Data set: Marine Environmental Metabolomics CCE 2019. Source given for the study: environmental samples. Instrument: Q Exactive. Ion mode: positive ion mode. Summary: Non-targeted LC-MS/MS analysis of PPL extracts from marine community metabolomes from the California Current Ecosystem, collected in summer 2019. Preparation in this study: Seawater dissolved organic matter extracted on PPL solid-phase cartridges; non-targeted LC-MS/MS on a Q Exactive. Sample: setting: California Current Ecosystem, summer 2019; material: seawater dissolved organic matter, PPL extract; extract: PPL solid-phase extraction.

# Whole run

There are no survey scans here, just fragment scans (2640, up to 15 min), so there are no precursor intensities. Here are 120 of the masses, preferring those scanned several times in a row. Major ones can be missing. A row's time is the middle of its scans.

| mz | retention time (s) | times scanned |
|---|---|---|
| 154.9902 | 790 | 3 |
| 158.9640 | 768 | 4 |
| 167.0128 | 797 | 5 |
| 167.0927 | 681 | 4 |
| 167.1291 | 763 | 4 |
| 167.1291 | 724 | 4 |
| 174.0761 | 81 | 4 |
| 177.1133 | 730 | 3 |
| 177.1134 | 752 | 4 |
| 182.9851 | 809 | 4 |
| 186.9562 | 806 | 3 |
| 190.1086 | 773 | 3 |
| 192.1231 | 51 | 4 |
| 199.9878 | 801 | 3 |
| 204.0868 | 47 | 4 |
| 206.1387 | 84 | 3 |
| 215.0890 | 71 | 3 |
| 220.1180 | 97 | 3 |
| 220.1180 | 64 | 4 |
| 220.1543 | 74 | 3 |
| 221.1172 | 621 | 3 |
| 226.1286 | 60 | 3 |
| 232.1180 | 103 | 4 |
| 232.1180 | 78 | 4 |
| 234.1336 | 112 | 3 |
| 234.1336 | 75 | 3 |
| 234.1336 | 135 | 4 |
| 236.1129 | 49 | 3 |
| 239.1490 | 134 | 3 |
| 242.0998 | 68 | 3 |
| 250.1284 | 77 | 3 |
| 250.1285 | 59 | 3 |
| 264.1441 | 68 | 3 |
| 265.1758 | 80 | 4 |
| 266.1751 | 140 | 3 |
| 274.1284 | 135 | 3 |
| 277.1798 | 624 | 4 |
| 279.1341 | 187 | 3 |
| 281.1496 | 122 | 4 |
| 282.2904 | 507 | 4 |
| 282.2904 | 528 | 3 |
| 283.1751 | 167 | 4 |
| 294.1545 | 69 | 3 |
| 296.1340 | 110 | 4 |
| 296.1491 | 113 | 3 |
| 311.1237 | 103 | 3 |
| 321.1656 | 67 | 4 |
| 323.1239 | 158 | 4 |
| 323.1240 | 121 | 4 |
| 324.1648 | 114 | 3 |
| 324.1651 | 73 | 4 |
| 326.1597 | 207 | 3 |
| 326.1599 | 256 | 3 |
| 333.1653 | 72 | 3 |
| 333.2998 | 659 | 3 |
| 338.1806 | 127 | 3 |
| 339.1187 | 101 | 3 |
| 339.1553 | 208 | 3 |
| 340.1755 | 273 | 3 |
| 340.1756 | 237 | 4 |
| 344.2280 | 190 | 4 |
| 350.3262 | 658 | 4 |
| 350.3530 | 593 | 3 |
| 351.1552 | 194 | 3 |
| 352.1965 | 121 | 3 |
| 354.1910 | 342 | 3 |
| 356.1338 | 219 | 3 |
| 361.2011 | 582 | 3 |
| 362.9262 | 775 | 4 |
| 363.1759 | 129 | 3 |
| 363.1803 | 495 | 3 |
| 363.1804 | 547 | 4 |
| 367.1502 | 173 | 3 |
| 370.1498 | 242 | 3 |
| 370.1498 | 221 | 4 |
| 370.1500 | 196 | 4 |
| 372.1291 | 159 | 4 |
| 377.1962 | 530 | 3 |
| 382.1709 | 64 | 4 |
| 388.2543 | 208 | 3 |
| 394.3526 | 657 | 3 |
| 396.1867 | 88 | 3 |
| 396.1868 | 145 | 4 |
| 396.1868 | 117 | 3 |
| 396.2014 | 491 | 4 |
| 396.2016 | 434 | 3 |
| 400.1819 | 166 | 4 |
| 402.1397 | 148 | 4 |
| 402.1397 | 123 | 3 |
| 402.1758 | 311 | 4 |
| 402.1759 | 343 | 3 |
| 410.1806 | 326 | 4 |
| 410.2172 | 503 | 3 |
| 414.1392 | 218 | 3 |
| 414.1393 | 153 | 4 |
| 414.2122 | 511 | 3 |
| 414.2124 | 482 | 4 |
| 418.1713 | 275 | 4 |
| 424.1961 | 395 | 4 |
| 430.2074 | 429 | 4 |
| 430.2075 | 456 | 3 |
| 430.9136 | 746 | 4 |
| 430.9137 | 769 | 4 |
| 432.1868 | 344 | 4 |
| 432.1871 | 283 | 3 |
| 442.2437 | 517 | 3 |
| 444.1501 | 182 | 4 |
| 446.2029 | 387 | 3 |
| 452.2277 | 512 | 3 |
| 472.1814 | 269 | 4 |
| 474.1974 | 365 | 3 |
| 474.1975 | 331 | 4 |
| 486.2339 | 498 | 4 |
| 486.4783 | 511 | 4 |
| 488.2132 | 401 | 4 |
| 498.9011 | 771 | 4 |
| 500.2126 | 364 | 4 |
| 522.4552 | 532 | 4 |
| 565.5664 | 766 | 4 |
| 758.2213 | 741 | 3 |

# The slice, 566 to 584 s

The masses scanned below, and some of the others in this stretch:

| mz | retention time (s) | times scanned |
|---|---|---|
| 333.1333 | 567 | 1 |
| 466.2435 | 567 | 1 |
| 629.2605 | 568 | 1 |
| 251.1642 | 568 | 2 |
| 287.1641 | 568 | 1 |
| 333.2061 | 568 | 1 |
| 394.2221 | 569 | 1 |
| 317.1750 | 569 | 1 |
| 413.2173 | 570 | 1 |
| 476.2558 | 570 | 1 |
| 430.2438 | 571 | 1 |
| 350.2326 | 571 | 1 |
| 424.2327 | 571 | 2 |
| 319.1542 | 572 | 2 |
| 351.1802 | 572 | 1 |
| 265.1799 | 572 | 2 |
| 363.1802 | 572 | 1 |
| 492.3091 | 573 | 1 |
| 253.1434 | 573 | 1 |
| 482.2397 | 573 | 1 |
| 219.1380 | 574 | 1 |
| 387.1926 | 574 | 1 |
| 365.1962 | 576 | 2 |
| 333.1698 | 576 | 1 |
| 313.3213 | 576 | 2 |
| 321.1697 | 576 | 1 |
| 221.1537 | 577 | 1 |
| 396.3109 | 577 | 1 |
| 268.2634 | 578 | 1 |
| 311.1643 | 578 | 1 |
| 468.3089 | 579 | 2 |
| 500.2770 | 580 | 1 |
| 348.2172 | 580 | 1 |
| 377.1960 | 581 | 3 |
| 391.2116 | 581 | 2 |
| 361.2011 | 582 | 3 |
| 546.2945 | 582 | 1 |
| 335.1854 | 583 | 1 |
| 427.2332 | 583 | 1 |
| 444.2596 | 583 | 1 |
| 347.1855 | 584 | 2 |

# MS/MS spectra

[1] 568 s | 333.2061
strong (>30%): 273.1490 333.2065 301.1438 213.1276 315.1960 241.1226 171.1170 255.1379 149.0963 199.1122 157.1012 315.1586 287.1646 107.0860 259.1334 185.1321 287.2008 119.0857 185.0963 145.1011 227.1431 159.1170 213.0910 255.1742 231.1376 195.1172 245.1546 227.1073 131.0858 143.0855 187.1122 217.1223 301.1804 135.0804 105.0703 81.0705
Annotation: The ion is C20H29O4+.

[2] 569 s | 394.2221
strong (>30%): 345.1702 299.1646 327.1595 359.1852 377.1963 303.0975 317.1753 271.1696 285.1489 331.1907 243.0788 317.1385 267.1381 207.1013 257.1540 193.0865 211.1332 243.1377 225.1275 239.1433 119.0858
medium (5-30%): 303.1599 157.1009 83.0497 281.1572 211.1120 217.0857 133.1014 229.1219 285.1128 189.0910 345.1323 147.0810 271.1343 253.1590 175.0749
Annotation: Likely formula C21H28O6 ([M+NH4]+, ion C21H32NO6+).

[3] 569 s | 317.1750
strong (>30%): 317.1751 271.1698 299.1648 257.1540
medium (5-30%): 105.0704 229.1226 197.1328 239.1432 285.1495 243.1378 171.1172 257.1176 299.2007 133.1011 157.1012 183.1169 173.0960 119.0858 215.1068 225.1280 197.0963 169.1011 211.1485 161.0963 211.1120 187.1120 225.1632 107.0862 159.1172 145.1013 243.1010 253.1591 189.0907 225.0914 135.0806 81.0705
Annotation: Fragment formulas: 299.1648 C19H23O3+, 271.1698 C18H23O2+, 257.1540 C17H21O2+, 105.0704 C8H9+. The ion is C19H25O4+.

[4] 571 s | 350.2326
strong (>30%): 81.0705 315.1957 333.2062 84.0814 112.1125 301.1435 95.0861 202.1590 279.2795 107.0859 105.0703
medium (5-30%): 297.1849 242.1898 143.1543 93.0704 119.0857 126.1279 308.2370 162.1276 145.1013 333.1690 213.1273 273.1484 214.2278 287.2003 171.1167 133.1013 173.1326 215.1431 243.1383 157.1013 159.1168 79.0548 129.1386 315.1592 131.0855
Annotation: Assigned ions: 333.2062 C20H29O4+, 315.1957 C20H27O3+, 95.0861 C7H11+, 81.0705 C6H9+. The ion is C20H32NO4+.

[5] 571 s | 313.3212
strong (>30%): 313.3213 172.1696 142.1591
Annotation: Likely formula C19H40N2O ([M+H]+, ion C19H41N2O+).
Ranked candidates for C19H40N2O [M+H]+:
0.10 CCCCCCCCNCCC(=O)NCCCCCCCC (in silico)
0.90 not listed

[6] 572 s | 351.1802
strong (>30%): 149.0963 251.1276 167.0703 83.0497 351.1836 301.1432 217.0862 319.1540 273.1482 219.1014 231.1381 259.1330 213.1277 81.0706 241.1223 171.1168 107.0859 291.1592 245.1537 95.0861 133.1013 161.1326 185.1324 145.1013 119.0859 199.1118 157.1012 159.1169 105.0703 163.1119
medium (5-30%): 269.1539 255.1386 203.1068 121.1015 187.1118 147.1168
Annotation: The ion is C19H27O6+.

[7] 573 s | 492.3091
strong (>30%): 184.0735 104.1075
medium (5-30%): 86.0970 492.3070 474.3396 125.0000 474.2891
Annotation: LPC 16:2, C24H46NO7P, [M+H]+; lysophosphatidylcholine by its class-specific fragments.

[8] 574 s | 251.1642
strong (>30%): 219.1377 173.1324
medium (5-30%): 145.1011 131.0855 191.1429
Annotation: Likely formula C15H22O3 ([M+H]+, ion C15H23O3+).
Ranked candidates for C15H22O3 [M+H]+:
0.06 C=C1C2CCC(C)(C)C1CCC(=O)C2C(=O)OC
0.04 3-(2-adamantyl)-2-(methoxymethyl)prop-2-enoic acid, COCC(=CC1C2CC3CC(C2)CC1C3)C(=O)O
0.90 not listed

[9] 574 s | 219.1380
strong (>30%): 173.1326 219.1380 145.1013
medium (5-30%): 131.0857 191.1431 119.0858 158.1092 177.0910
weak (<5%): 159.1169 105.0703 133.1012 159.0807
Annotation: The ion is C14H19O2+.

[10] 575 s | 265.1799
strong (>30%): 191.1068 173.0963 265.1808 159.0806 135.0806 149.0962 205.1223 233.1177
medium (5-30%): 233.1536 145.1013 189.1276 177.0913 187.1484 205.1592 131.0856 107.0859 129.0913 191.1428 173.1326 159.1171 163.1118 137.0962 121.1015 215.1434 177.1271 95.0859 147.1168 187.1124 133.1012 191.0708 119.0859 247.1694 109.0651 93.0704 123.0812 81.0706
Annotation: Peaks explained: 233.1536 C15H21O2+, 205.1223 C13H17O2+, 191.1068 C12H15O2+, 149.0962 C10H13O+, 145.1013 C11H13+, 135.0806 C9H11O+. The ion is C16H25O3+.

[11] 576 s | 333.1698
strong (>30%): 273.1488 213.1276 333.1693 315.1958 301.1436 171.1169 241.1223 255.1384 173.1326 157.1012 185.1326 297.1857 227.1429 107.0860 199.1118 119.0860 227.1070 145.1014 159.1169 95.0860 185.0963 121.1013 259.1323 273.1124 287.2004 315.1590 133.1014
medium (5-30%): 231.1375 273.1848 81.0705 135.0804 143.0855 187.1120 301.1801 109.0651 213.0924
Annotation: The ion is C19H25O5+.

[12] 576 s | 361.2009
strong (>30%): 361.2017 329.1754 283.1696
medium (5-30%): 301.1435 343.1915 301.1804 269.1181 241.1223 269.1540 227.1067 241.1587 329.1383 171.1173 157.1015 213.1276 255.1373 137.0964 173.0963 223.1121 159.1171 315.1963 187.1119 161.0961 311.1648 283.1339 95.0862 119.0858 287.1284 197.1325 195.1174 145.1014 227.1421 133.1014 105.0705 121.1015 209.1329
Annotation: The ion is C21H29O5+.

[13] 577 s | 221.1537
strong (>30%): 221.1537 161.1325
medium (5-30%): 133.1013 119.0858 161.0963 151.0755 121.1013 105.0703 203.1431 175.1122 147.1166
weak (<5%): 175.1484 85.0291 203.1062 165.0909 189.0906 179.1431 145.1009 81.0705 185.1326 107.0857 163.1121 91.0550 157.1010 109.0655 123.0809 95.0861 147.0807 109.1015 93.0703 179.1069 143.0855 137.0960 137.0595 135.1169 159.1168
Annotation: The ion is C14H21O2+.

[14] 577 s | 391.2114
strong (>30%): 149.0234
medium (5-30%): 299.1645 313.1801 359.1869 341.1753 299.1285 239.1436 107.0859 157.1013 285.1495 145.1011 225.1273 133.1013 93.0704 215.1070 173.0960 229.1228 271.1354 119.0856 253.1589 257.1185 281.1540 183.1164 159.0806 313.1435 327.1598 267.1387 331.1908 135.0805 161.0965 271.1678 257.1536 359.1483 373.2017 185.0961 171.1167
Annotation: Assigned ions: 359.1869 C21H27O5+, 313.1801 C20H25O3+, 299.1645 C19H23O3+, 149.0234 C8H5O3+. The ion is C22H31O6+.

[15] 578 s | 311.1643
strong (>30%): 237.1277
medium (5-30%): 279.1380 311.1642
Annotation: The ion is C20H23O3+.

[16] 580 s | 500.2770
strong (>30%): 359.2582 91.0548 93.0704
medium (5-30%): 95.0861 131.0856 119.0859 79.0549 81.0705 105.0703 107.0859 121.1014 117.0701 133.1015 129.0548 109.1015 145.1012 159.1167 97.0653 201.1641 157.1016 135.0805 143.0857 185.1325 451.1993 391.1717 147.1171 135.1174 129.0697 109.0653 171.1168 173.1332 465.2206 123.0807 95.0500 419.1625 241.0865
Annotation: lysophosphatidylethanolamine; LPE 20:5; C25H42NO7P; [M+H]+. The chain is known only by its carbons and double bonds.

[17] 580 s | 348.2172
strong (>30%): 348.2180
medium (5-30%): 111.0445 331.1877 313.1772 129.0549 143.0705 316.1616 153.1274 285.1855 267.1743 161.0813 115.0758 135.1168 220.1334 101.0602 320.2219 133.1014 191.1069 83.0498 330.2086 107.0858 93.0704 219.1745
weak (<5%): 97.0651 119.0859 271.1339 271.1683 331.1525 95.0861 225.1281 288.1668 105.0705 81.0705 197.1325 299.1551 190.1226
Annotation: The ion is C20H30NO4+.

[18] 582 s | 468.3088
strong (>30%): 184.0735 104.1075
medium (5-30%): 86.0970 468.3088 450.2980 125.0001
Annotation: Assigned ions: 450.2980 C22H45NO6P+, 184.0735 C5H15NO4P+, 125.0001 C2H6O4P+, 104.1075 C5H14NO+, 86.0970 C5H12N+. LPC 14:0, C22H46NO7P, [M+H]+; lysophosphatidylcholine by its class-specific fragments.

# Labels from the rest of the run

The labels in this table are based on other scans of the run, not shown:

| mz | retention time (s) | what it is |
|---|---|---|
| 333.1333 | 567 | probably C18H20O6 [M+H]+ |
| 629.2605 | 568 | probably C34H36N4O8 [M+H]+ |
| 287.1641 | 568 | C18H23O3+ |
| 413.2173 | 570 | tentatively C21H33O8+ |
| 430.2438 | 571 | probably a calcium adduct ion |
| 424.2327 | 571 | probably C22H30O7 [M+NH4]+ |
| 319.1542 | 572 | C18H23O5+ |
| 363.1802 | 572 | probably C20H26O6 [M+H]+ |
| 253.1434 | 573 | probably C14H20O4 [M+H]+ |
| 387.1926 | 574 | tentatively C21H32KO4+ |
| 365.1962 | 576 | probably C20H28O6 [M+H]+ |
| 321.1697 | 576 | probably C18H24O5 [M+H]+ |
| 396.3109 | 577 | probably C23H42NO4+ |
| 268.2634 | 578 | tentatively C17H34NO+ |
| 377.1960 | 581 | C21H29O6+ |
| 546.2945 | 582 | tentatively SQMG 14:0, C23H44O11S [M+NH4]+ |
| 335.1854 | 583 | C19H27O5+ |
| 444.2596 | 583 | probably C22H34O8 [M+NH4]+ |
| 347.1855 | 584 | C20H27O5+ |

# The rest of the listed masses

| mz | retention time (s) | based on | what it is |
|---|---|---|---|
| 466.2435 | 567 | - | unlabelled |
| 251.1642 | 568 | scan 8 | probably C15H22O3 [M+H]+ |
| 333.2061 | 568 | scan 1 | C20H29O4+ |
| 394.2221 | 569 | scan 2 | probably C21H28O6 [M+NH4]+ |
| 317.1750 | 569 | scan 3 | C19H25O4+ |
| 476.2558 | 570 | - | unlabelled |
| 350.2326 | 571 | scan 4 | C20H32NO4+ |
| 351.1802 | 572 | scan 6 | C19H27O6+ |
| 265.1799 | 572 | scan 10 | C16H25O3+ |
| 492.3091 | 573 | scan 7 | LPC 16:2, C24H46NO7P [M+H]+ |
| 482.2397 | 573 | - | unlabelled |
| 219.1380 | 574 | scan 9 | C14H19O2+ |
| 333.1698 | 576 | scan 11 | C19H25O5+ |
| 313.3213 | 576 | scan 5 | probably C19H40N2O [M+H]+ |
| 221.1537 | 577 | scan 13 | C14H21O2+ |
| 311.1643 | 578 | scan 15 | C20H23O3+ |
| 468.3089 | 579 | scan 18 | LPC 14:0, C22H46NO7P [M+H]+ |
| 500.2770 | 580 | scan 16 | LPE 20:5, C25H42NO7P [M+H]+ |
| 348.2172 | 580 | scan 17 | C20H30NO4+ |
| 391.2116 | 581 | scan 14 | C22H31O6+ |
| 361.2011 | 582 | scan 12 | C21H29O5+ |
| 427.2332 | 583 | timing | probably [M+H]+ of the molecule that gives 444.2596 (C22H34O8) |

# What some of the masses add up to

- At 583 s, 2 masses probably come from one molecule, C22H34O8: 444.2596 [M+NH4]+ and 427.2332 [M+H]+.